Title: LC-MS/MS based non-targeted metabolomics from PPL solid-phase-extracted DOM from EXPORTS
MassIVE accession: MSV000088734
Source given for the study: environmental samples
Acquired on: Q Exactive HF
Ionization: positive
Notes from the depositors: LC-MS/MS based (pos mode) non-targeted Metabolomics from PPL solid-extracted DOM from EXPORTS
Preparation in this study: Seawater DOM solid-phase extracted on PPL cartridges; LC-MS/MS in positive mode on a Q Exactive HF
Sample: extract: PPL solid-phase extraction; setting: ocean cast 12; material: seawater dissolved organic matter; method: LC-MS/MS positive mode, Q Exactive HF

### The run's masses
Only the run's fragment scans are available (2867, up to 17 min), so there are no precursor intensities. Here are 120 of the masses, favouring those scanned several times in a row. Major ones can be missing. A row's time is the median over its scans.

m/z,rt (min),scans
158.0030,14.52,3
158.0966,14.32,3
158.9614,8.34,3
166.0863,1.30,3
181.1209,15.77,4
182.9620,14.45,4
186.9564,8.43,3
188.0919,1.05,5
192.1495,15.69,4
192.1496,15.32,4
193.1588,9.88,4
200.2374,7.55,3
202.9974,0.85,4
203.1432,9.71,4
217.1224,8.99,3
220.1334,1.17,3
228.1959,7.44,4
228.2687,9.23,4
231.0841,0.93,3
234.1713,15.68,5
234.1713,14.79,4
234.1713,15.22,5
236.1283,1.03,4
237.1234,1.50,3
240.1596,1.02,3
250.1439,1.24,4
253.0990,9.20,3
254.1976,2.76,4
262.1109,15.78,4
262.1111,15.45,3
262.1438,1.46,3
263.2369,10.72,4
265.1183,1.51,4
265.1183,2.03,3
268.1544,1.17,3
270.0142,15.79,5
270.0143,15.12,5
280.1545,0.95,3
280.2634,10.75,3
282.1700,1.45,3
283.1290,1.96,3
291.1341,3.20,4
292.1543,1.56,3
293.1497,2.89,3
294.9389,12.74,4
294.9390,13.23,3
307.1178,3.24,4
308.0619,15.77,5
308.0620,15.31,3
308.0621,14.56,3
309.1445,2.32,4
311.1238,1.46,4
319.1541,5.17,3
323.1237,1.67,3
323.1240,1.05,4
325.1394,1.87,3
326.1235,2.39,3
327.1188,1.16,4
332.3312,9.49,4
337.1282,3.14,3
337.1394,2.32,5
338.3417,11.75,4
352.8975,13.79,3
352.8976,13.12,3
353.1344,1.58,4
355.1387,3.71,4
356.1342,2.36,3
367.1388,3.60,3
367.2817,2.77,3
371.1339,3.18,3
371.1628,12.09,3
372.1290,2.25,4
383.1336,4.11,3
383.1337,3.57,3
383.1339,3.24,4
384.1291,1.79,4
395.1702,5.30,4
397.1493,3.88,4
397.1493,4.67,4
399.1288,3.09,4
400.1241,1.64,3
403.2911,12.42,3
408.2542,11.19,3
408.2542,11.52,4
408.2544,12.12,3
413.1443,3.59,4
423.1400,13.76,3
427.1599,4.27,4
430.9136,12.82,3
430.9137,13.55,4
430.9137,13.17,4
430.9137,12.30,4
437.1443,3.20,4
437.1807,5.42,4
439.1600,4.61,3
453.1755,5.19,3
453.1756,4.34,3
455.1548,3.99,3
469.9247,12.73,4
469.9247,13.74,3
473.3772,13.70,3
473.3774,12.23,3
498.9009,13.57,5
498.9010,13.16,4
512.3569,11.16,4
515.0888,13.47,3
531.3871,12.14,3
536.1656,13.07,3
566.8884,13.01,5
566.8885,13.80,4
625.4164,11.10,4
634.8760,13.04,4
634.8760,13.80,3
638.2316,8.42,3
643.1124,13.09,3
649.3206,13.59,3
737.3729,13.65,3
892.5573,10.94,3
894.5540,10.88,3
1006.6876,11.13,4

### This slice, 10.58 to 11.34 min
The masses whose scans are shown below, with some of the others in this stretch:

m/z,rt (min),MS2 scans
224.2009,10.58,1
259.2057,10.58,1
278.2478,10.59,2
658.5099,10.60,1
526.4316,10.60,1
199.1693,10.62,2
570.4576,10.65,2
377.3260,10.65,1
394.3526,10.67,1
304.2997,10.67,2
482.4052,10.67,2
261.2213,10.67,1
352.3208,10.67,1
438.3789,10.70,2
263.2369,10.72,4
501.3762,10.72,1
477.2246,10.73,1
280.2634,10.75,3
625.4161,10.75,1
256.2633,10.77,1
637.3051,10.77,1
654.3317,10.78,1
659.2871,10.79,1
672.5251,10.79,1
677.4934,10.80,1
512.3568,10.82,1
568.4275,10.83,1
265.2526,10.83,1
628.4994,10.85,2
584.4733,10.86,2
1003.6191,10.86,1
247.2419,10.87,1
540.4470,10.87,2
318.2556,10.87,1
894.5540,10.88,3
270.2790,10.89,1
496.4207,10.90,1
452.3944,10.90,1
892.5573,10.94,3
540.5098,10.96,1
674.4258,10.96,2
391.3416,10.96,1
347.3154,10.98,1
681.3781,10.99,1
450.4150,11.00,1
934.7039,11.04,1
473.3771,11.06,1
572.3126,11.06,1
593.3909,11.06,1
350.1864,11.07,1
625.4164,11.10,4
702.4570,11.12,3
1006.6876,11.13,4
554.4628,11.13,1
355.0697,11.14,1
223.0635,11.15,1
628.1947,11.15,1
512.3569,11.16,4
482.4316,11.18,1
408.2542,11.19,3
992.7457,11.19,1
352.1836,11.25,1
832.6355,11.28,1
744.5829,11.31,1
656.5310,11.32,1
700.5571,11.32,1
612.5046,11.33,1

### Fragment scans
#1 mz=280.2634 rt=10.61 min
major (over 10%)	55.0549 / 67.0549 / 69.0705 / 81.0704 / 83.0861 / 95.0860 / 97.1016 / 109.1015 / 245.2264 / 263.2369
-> A weak lead: FA 18:2 amide, C18H33NO, [M+H]+. Estimated probability 0.66.
Peak assignments:
  m/z 55.0549 C4H7+
  m/z 67.0549 C5H7+
  m/z 69.0705 C5H9+
  m/z 81.0704 C6H9+ loss of C12H25NO
  m/z 83.0861 C6H11+ loss of C12H23NO
  m/z 95.0860 C7H11+ loss of C11H23NO
  m/z 97.1016 C7H13+ loss of C11H21NO
  m/z 109.1015 C8H13+ loss of C10H21NO
  m/z 245.2264 C18H29+ loss of H2O + NH3
  m/z 263.2369 C18H31O+ loss of NH3

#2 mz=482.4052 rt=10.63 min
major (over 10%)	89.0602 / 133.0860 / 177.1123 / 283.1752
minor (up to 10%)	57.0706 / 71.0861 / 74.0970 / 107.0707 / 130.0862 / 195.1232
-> Ion C25H56NO7+, likely [M+NH4]+ of C25H52O7; structure open. Estimated probability 0.88.
Peak assignments:
  m/z 283.1752 C12H27O7+ loss of C13H29N
Ranked candidates for C25H52O7 [M+NH4]+:
  CCCCCCCCCCCCCOCCOCCOCCOCCOCCOCCO (0.27)
  CCCCCCCCCCCC(C)OCCOCCOCCOCCOCCOCCO (in silico) (0.08)
  something else (0.65)

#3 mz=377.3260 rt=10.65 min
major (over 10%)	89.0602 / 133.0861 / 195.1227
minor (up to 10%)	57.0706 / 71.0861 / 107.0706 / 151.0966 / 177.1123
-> [M+H]+ of C21H44O5; a weak lead is 2-[2-[2-(2-tridecoxyethoxy)ethoxy]ethoxy]ethanol, CCCCCCCCCCCCCOCCOCCOCCOCCO or something close to it. Estimated probability 0.58.
Peak assignments:
  m/z 71.0861 C5H11+
  m/z 107.0706 C4H11O3+
  m/z 151.0966 C6H15O4+
  m/z 195.1227 C8H19O5+ loss of C13H26

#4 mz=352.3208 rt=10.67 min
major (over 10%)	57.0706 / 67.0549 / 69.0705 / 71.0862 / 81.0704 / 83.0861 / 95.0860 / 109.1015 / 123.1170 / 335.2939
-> A weak lead: FA 22:3, C22H38O2, [M+NH4]+. Estimated probability 0.51.
Peak assignments:
  m/z 57.0706 C4H9+
  m/z 67.0549 C5H7+
  m/z 69.0705 C5H9+
  m/z 71.0862 C5H11+
  m/z 81.0704 C6H9+
  m/z 83.0861 C6H11+
  m/z 95.0860 C7H11+
  m/z 109.1015 C8H13+
  m/z 123.1170 C9H15+

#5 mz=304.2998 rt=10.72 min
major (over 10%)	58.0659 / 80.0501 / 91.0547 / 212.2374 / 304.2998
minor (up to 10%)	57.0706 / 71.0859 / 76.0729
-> [M]+ of C21H38N; a weak lead is Benzododecinium, CCCCCCCCCCCC[N+](C)(C)Cc1ccccc1 or something close to it. Estimated probability 0.70.
Peak assignments:
  m/z 57.0706 C4H9+
  m/z 58.0659 C3H8N+
  m/z 80.0501 C5H6N+
  m/z 91.0547 C7H7+
  m/z 212.2374 C14H30N+ loss of C7H8
  m/z 304.2998 C21H38N+ (precursor)

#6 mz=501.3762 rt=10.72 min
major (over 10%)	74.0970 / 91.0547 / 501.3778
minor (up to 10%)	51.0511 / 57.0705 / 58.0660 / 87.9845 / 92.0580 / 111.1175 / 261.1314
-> Ion formula probably C26H54NaO7+. This scan alone may not settle the call.

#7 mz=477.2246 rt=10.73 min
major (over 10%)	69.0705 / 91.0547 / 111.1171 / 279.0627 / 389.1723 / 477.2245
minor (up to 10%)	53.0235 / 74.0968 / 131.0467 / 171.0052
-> [M+Na]+ of C27H34O6; a weak lead is CC(C)C(=O)OCC(C)(C)C(OC(=O)c1ccccc1C(=O)OCc1ccccc1)C(C)C or something close to it. Estimated probability 0.52.
Peak assignments:
  m/z 69.0705 C5H9+
  m/z 91.0547 C7H7+
  m/z 111.1171 C8H15+
  m/z 131.0467 C7H8NaO+
  m/z 279.0627 C15H12NaO4+ loss of C12H22O2
  m/z 477.2245 C27H34NaO6+ (precursor)

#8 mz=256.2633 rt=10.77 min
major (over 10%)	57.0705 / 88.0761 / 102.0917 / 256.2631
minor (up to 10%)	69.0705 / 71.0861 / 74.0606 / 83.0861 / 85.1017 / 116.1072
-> [M+H]+ of C16H33NO; probably Palmitamide, CCCCCCCCCCCCCCCC(N)=O or a near isomer. Estimated probability 0.88. Likely class: Fatty Acyls.
Peak assignments:
  m/z 57.0705 C4H9+ loss of C12H25NO
  m/z 69.0705 C5H9+ loss of C11H25NO
  m/z 71.0861 C5H11+ loss of C11H23NO
  m/z 74.0606 C3H8NO+ loss of C13H26
  m/z 83.0861 C6H11+ loss of C10H23NO
  m/z 85.1017 C6H13+ loss of C10H21NO
  m/z 88.0761 C4H10NO+ loss of C12H24
  m/z 102.0917 C5H12NO+ loss of C11H22
  m/z 116.1072 C6H14NO+ loss of C10H20
  m/z 256.2631 C16H34NO+ (precursor)

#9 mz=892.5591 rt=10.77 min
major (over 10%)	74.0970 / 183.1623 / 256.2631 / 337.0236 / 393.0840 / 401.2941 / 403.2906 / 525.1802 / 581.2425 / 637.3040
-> Fragments with one fitting formula: 74.0970 C4H12N+.

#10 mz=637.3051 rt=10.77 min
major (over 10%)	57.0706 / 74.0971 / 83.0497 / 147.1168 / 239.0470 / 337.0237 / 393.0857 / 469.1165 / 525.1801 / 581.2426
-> Ion formula probably C33H51O8P2+.

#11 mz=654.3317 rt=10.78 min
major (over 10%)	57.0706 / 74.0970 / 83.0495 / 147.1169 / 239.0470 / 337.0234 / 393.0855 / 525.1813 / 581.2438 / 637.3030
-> Ion formula probably C33H54NO8P2+. This scan alone may not settle the call. Estimated probability 0.76.
Peak assignments:
  m/z 57.0706 C4H9+
  m/z 83.0495 C5H7O+
  m/z 147.1169 C11H15+
  m/z 239.0470 C11H12O4P+
  m/z 525.1813 C25H35O8P2+ loss of C8H19N
  m/z 581.2438 C29H43O8P2+ loss of C4H11N

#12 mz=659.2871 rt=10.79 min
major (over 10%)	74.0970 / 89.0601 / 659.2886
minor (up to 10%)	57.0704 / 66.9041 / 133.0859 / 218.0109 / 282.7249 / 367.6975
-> Ion formula probably C33H50NaO8P2+. Another ion of the same compound would help confirm this. Much of the strong signal is not assigned to this ion.

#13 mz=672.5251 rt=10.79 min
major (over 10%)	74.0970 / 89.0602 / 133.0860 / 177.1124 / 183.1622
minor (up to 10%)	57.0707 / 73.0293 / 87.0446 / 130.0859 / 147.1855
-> Ion formula probably C34H74NO11+. Estimated probability 0.87.
Peak assignments:
  m/z 87.0446 C4H7O2+
  m/z 89.0602 C4H9O2+
  m/z 133.0860 C6H13O3+
  m/z 177.1124 C8H17O4+

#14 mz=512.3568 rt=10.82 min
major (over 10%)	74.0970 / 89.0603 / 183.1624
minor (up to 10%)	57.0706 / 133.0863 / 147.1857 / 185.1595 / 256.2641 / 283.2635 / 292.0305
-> Fragments with one fitting formula: 133.0863 C6H13O3+, 89.0603 C4H9O2+, 74.0970 C4H12N+. Ranked ion formulas (unconfirmed): C28H50NO7+ 0.25.

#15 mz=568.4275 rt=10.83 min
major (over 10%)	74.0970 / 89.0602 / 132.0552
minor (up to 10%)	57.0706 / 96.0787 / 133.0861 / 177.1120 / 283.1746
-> Fragments with one fitting formula: 133.0861 C6H13O3+, 89.0602 C4H9O2+, 74.0970 C4H12N+.

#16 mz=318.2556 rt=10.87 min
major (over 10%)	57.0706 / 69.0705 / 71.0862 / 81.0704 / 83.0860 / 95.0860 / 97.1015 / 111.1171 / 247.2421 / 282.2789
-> Precursor loses HCl to 282.2789. Fragments with one fitting formula: 111.1171 C8H15+, 97.1015 C7H13+, 95.0860 C7H11+, 83.0860 C6H11+, 81.0704 C6H9+, 71.0862 C5H11+, 69.0705 C5H9+.

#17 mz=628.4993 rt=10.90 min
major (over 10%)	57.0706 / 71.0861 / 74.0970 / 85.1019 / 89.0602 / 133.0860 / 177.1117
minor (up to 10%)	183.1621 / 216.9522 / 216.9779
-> Ion formula probably C32H70NO10+. Estimated probability 0.88. Likely class: Organooxygen compounds.
Peak assignments:
  m/z 57.0706 C4H9+
  m/z 71.0861 C5H11+
  m/z 85.1019 C6H13+
  m/z 89.0602 C4H9O2+
  m/z 133.0860 C6H13O3+
  m/z 177.1117 C8H17O4+

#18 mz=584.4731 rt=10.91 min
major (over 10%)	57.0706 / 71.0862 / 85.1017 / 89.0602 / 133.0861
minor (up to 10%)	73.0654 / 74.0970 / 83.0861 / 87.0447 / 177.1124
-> [M+NH4]+ of C30H62O9; a weak lead is CCCCCCCCCCCCCCOCCOCCOCCOCCOCCOCCOCCOCCO or something close to it. Estimated probability 0.61.
Peak assignments:
  m/z 57.0706 C4H9+
  m/z 71.0862 C5H11+
  m/z 73.0654 C4H9O+
  m/z 85.1017 C6H13+
  m/z 87.0447 C4H7O2+
  m/z 89.0602 C4H9O2+
  m/z 133.0861 C6H13O3+
  m/z 177.1124 C8H17O4+

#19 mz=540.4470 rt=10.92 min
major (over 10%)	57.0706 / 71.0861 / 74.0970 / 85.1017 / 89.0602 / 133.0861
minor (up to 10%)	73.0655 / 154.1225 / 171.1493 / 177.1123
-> [M+NH4]+ of C28H58O8; a weak lead is CCCCCCCCCCCCCCOCCOCCOCCOCCOCCOCCOCCO or something close to it. Estimated probability 0.60.
Peak assignments:
  m/z 57.0706 C4H9+
  m/z 71.0861 C5H11+
  m/z 73.0655 C4H9O+
  m/z 85.1017 C6H13+
  m/z 154.1225 C9H16NO+

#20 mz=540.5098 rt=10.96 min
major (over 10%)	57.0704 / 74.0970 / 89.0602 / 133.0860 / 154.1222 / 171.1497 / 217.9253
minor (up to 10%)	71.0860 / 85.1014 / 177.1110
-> Fragments with one fitting formula: 171.1497 C9H19N2O+, 133.0860 C6H13O3+, 89.0602 C4H9O2+, 85.1014 C6H13+, 74.0970 C4H12N+, 71.0860 C5H11+, 57.0704 C4H9+. Commonly read as 133.0860 (polyethylene glycol unit), 89.0602 (polyethylene glycol unit), though other structures fit.

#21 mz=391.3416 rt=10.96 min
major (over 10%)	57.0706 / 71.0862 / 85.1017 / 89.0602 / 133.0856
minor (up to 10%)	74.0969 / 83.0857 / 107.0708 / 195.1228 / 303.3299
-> [M+H]+ of C22H46O5; a weak lead is 2-[2-[2-(2-tetradecoxyethoxy)ethoxy]ethoxy]ethanol, CCCCCCCCCCCCCCOCCOCCOCCOCCO or something close to it. Estimated probability 0.65.
Peak assignments:
  m/z 57.0706 C4H9+
  m/z 71.0862 C5H11+
  m/z 83.0857 C6H11+
  m/z 85.1017 C6H13+
  m/z 195.1228 C8H19O5+ loss of C14H28

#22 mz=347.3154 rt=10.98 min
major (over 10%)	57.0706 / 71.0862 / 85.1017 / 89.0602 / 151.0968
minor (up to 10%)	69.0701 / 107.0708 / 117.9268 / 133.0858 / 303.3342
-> [M+H]+ of C20H42O4; probably 2-[2-(2-tetradecoxyethoxy)ethoxy]ethanol, CCCCCCCCCCCCCCOCCOCCOCCO or a near isomer. Estimated probability 0.71.
Peak assignments:
  m/z 57.0706 C4H9+
  m/z 69.0701 C5H9+
  m/z 71.0862 C5H11+
  m/z 85.1017 C6H13+
  m/z 107.0708 C4H11O3+
  m/z 151.0968 C6H15O4+ loss of C14H28

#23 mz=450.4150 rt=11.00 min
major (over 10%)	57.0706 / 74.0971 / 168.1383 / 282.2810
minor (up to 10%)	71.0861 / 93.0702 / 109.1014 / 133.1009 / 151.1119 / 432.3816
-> Fragments with one fitting formula: 151.1119 C10H15O+, 109.1014 C8H13+, 93.0702 C7H9+, 74.0971 C4H12N+.

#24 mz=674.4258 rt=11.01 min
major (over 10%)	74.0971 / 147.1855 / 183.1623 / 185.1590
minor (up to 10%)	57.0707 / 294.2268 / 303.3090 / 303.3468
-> Fragments with one fitting formula: 74.0971 C4H12N+. Ranked ion formulas (unconfirmed): C38H60NO9+ 0.20.

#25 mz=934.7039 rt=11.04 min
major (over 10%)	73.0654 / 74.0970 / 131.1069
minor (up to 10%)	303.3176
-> Fragments with one fitting formula: 131.1069 C7H15O2+, 74.0970 C4H12N+, 73.0654 C4H9O+.

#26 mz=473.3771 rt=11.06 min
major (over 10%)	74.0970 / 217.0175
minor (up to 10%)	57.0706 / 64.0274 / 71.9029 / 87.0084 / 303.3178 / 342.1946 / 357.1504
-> Fragments with one fitting formula: 74.0970 C4H12N+. Ranked ion formulas (unconfirmed): C26H53N2O3S+ 0.09.

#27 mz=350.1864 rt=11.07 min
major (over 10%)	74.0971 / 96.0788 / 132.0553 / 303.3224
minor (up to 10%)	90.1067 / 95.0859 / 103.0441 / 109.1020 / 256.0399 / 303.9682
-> Fragments with one fitting formula: 109.1020 C8H13+, 95.0859 C7H11+, 74.0971 C4H12N+.

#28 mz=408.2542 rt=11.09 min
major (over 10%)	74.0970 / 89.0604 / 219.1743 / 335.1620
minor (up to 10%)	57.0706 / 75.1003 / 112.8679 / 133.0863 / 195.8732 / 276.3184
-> Fragments with one fitting formula: 89.0604 C4H9O2+, 74.0970 C4H12N+. Ranked ion formulas (unconfirmed): C26H34NO3+ 0.30.

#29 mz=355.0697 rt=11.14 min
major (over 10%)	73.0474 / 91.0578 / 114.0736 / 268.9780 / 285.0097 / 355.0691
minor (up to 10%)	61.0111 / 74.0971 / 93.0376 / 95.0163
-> Reads as siloxane background ion. Estimated probability 0.95.

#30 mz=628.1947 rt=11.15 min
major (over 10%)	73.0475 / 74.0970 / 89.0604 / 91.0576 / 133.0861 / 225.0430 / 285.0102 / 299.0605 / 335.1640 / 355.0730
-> Reads as siloxane background ion. Estimated probability 0.95.

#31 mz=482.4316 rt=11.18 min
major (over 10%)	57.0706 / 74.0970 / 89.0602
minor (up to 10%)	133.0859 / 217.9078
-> Fragments with one fitting formula: 89.0602 C4H9O2+, 74.0970 C4H12N+. Ranked ion formulas (unconfirmed): C28H56N3O3+ 0.19.

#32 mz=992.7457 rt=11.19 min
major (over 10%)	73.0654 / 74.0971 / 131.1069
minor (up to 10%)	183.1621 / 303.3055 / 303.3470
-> Fragments with one fitting formula: 131.1069 C7H15O2+, 74.0971 C4H12N+, 73.0654 C4H9O+.

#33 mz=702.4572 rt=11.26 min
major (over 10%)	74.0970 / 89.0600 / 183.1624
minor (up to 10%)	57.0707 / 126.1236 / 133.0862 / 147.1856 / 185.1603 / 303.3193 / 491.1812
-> Fragments with one fitting formula: 133.0862 C6H13O3+, 89.0600 C4H9O2+, 74.0970 C4H12N+. Commonly read as 89.0600 (polyethylene glycol unit), though other structures fit. Ranked ion formulas (unconfirmed): C40H64NO9+ 0.38.

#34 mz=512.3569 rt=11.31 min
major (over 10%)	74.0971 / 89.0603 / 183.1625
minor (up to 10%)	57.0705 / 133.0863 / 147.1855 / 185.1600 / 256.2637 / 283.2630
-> Fragments with one fitting formula: 133.0863 C6H13O3+, 89.0603 C4H9O2+, 74.0971 C4H12N+. Ranked ion formulas (unconfirmed): C28H50NO7+ 0.17.

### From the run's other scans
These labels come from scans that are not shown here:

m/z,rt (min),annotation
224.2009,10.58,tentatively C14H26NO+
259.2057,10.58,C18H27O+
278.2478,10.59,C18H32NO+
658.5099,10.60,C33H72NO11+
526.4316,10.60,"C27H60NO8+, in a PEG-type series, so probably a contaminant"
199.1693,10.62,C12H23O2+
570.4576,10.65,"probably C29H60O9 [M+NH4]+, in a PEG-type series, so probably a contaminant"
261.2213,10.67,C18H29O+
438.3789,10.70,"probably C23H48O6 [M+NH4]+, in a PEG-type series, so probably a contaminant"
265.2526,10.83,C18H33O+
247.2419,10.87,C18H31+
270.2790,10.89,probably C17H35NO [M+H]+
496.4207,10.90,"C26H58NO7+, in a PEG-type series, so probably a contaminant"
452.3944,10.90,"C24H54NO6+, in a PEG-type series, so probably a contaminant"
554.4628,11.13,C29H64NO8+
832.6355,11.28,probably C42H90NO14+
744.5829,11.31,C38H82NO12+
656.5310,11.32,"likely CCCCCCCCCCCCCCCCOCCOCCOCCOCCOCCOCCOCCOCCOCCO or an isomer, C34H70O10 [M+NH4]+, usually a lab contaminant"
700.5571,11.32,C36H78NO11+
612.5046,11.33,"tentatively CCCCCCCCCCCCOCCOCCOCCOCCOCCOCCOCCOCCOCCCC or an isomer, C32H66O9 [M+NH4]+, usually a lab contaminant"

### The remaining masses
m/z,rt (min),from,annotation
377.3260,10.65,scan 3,"tentatively 2-[2-[2-(2-tridecoxyethoxy)ethoxy]ethoxy]ethanol or an isomer, C21H44O5 [M+H]+, usually a lab contaminant"
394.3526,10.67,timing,"probably [M+NH4]+ of the molecule that gives 377.3260 (C21H44O5), usually a lab contaminant"
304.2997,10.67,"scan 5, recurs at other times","tentatively Benzododecinium or an isomer, C21H38N [M]+, usually a lab contaminant (perhaps background, or a peak's tail)"
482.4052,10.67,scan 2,"probably C25H52O7 [M+NH4]+, in a PEG-type series, so probably a contaminant"
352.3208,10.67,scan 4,"tentatively FA 22:3, C22H38O2 [M+NH4]+"
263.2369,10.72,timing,probably [M+H-NH3]+ of the molecule that gives 280.2634 (tentatively FA 18:2 amide)
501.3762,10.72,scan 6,tentatively C26H54NaO7+
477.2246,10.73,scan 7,"tentatively CC(C)C(=O)OCC(C)(C)C(OC(=O)c1ccccc1C(=O)OCc1ccccc1)C(C)C or an isomer, C27H34O6 [M+Na]+, usually a lab contaminant"
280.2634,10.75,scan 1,"tentatively FA 18:2 amide, C18H33NO [M+H]+"
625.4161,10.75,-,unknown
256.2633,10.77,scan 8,"likely Palmitamide or an isomer, C16H33NO [M+H]+, usually a lab contaminant"
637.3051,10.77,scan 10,tentatively C33H51O8P2+
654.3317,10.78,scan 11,tentatively C33H54NO8P2+
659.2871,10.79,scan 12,tentatively C33H50NaO8P2+ (the spectrum may be mixed)
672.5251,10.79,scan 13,"tentatively C34H74NO11+, in a PEG-type series, so probably a contaminant"
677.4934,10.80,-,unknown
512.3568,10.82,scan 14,unknown
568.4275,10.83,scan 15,unknown
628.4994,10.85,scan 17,"tentatively C32H70NO10+, in a PEG-type series, so probably a contaminant"
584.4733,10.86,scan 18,"tentatively CCCCCCCCCCCCCCOCCOCCOCCOCCOCCOCCOCCOCCO or an isomer, C30H62O9 [M+NH4]+, usually a lab contaminant"
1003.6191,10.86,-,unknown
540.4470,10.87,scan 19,"tentatively CCCCCCCCCCCCCCOCCOCCOCCOCCOCCOCCOCCO or an isomer, C28H58O8 [M+NH4]+, usually a lab contaminant"
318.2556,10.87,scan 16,unknown
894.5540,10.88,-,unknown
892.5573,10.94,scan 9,unknown
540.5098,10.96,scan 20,unknown
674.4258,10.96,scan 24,unknown
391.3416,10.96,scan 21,"tentatively 2-[2-[2-(2-tetradecoxyethoxy)ethoxy]ethoxy]ethanol or an isomer, C22H46O5 [M+H]+, usually a lab contaminant"
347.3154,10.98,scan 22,"likely 2-[2-(2-tetradecoxyethoxy)ethoxy]ethanol or an isomer, C20H42O4 [M+H]+, usually a lab contaminant"
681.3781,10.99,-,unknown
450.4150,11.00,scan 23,unknown
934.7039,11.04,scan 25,unknown
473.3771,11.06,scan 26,unknown
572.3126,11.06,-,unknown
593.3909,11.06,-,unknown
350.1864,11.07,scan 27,unknown
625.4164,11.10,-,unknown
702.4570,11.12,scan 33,unknown
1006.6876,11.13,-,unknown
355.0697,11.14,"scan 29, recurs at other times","probably a siloxane background ion (perhaps background, or a peak's tail)"
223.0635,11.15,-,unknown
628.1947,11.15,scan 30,probably a siloxane background ion
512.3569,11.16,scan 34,unknown
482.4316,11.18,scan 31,unknown
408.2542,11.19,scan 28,unknown
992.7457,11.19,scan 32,unknown
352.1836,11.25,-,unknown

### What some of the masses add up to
- At 10.65 min, 2 masses probably come from one molecule, tentatively 2-[2-[2-(2-tridecoxyethoxy)ethoxy]ethoxy]ethanol or an isomer (C21H44O5), usually a lab contaminant: 377.3260 [M+H]+ and 394.3526 [M+NH4]+.
- At 10.75 min, 2 masses probably come from one molecule, tentatively FA 18:2 amide (C18H33NO): 280.2634 [M+H]+ and 263.2369 [M+H-NH3]+.